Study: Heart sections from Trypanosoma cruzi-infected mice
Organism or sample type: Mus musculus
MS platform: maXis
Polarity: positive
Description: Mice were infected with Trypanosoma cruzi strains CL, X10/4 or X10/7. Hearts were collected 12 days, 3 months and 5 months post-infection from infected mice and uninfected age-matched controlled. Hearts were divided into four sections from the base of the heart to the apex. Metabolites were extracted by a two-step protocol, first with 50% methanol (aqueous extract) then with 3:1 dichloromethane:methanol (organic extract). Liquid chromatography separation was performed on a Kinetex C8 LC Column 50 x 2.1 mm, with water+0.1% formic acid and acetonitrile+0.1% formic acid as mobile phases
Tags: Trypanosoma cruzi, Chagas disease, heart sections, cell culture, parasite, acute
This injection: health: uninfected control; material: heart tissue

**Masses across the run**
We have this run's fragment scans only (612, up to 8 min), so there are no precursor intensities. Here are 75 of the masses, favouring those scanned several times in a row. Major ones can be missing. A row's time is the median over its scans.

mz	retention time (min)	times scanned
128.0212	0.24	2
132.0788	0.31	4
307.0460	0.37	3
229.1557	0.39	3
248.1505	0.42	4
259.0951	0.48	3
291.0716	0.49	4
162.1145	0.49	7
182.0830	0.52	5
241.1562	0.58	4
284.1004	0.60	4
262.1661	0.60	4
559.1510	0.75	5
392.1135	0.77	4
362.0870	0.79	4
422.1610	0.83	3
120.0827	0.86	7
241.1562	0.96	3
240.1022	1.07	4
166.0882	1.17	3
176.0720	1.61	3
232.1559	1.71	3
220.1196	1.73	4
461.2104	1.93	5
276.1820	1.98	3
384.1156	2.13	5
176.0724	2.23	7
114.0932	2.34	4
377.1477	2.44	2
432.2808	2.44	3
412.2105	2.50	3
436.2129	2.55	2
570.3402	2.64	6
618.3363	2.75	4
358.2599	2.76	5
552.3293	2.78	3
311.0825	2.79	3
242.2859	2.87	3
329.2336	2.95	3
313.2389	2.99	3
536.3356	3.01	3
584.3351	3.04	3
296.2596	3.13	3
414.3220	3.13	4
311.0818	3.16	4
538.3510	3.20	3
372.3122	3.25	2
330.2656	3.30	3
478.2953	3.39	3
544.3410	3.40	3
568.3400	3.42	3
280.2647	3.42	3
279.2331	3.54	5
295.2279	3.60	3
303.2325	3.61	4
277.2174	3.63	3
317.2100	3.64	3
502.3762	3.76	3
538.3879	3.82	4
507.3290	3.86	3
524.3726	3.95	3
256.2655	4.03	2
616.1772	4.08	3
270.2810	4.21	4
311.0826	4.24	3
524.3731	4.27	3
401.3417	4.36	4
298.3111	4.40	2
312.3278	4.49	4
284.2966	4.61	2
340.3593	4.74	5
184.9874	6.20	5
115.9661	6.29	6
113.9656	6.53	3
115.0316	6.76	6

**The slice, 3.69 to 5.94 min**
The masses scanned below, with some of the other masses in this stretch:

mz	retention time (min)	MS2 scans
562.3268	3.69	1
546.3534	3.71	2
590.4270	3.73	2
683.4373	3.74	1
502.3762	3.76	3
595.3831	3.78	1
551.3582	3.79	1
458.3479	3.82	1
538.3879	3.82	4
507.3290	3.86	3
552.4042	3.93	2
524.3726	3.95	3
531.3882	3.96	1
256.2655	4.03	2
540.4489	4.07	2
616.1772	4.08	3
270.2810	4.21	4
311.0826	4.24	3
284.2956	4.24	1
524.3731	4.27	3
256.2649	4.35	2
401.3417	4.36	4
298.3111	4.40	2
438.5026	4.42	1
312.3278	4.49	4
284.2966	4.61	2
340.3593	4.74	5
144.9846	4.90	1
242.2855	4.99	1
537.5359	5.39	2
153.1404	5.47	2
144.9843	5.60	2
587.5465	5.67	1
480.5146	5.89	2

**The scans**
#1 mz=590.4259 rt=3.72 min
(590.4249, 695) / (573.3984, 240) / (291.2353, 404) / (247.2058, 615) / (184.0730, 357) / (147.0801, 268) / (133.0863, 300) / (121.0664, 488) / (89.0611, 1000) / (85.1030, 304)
Losses from the precursor: NH3 to 573.3984. By mass alone: 89.0611 C4H9O2+, 85.1030 C6H13+.

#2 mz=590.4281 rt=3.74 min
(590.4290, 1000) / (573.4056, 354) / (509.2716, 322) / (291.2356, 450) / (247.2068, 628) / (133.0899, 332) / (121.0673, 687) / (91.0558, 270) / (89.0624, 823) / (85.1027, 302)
Best ion formula, uncertain: C31H60NO9+.
Annotated peaks: 590.4290 C31H60NO9+ (precursor); 573.4056 C31H57O9+ loss of NH3; 291.2356 C19H31O2+; 247.2068 C17H27O+; 121.0673 C8H9O+; 91.0558 C7H7+; 85.1027 C6H13+

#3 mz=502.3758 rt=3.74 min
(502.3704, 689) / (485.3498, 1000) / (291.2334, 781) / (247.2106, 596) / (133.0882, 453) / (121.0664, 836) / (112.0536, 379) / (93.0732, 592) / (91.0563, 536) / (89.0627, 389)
Losses from the precursor: NH3 to 485.3498.

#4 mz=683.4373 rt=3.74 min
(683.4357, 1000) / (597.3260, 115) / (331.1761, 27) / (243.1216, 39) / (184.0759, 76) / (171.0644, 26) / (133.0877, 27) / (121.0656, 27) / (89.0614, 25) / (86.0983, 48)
By mass alone: 89.0614 C4H9O2+, 86.0983 C5H12N+.

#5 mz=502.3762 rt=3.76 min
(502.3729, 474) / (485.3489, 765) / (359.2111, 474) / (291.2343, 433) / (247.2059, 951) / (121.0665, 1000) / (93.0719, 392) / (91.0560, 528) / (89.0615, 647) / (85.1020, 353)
Losses from the precursor: NH3 to 485.3489. By mass alone: 93.0719 C7H9+, 89.0615 C4H9O2+, 85.1020 C6H13+.

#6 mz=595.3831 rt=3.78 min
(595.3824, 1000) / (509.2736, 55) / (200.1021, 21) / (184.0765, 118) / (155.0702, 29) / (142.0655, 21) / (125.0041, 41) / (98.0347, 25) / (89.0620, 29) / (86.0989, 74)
By mass alone: 89.0620 C4H9O2+, 86.0989 C5H12N+.

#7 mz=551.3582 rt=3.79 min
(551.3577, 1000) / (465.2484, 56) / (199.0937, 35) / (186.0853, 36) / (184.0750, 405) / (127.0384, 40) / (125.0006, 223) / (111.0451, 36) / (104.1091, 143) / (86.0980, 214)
By mass alone: 104.1091 C5H14NO+, 86.0980 C5H12N+.

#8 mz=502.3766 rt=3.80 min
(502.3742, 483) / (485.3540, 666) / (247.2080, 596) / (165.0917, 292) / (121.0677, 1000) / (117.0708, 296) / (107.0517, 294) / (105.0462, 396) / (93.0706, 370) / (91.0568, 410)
Losses from the precursor: NH3 to 485.3540.

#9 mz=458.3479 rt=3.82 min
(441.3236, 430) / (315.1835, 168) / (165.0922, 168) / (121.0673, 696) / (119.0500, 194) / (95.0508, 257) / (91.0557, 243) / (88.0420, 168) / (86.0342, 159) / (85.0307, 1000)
Best ion formula, uncertain: C25H48NO6+. This scan alone may not settle the call.
Annotated peaks: 441.3236 C25H45O6+ loss of NH3; 315.1835 C16H27O6+; 165.0922 C10H13O2+; 121.0673 C8H9O+; 119.0500 C8H7O+; 95.0508 C6H7O+; 91.0557 C7H7+; 85.0307 C4H5O2+
Structure candidates for C25H44O6 [M+NH4]+, most likely first: 0.18 CCCCCCC(C)(C)c1ccc(OCCOCCOCCOCCOCCO)cc1; 0.09 CCCCCCCCCc1ccc(OCCOCCOCCOCCOCCO)cc1; 0.73 other

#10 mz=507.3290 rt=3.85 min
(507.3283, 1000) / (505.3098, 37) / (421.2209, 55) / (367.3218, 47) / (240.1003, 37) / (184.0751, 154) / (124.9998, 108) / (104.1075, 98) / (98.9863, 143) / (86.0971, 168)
By mass alone: 104.1075 C5H14NO+, 86.0971 C5H12N+.

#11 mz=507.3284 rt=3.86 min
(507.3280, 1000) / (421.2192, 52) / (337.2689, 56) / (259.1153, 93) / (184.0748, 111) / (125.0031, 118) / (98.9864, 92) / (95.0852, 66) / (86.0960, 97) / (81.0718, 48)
By mass alone: 86.0960 C5H12N+, 81.0718 C6H9+.

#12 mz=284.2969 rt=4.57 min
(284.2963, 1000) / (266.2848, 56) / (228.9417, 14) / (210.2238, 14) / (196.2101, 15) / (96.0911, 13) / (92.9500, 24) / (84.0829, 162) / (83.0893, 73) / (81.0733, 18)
Likely formula C18H37NO ([M+H]+, ion C18H38NO+).
Annotated peaks: 284.2963 C18H38NO+ (precursor); 266.2848 C18H36N+ loss of H2O; 210.2238 C14H28N+ loss of C4H10O; 196.2101 C13H26N+ loss of C5H12O; 84.0829 C5H10N+
Structure candidates for C18H37NO [M+H]+, most likely first: 0.09 2-methyl-1-piperidin-2-yldodecan-2-ol, CCCCCCCCCCC(C)(O)CC1CCCCN1; 0.91 other

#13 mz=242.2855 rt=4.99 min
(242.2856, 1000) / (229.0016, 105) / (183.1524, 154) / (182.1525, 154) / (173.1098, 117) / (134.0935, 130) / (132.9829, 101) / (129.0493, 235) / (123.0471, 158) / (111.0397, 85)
Best ion formula, uncertain: C16H36N+. Some main peaks are unassigned, so the spectrum may be mixed.

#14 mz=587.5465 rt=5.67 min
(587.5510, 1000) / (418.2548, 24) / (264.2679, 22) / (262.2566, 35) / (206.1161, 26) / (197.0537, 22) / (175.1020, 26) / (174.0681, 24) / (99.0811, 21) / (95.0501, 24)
Composition C36H72N2NaO2+; not identified further. This ion alone may not settle the call.

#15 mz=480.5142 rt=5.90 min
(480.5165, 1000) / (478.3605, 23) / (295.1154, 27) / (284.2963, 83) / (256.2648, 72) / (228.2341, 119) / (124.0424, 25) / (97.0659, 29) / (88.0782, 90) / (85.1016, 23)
Composition C32H66NO+; not identified further. This scan alone may not settle the call.

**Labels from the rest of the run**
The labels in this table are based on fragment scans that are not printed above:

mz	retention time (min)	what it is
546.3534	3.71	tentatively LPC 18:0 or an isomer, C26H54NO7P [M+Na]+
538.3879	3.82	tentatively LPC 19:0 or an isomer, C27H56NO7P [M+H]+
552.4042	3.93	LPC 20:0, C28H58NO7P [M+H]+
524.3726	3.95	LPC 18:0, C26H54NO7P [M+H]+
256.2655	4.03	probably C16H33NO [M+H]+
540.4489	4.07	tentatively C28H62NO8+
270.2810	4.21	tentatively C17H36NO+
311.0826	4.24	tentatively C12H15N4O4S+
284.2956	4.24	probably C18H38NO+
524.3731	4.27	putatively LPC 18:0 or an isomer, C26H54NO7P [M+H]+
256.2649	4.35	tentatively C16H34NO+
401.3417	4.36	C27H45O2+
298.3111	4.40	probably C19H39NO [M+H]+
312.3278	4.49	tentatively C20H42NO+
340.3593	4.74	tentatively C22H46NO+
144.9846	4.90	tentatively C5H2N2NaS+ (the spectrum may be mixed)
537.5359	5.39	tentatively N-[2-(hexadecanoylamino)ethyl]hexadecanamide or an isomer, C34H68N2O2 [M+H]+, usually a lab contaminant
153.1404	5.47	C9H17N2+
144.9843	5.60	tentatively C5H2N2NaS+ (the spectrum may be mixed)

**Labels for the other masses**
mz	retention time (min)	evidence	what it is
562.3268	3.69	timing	probably [M+K]+ of the molecule that gives 546.3534 (tentatively LPC 18:0 or an isomer)
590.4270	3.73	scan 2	tentatively C31H60NO9+
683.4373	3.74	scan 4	unlabelled
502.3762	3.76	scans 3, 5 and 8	unlabelled
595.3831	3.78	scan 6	unlabelled
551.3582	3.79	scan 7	unlabelled
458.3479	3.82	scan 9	tentatively C25H48NO6+
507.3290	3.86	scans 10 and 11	unlabelled
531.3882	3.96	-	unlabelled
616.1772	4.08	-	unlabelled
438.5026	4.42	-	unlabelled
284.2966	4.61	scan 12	probably C18H37NO [M+H]+
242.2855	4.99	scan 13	tentatively C16H36N+ (the spectrum may be mixed)
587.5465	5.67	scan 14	probably C36H72N2NaO2+
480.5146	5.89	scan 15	probably C32H66NO+

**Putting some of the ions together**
- At 3.71 min, 2 masses probably come from one molecule, tentatively LPC 18:0 or an isomer (C26H54NO7P): 546.3534 [M+Na]+ and 562.3268 [M+K]+.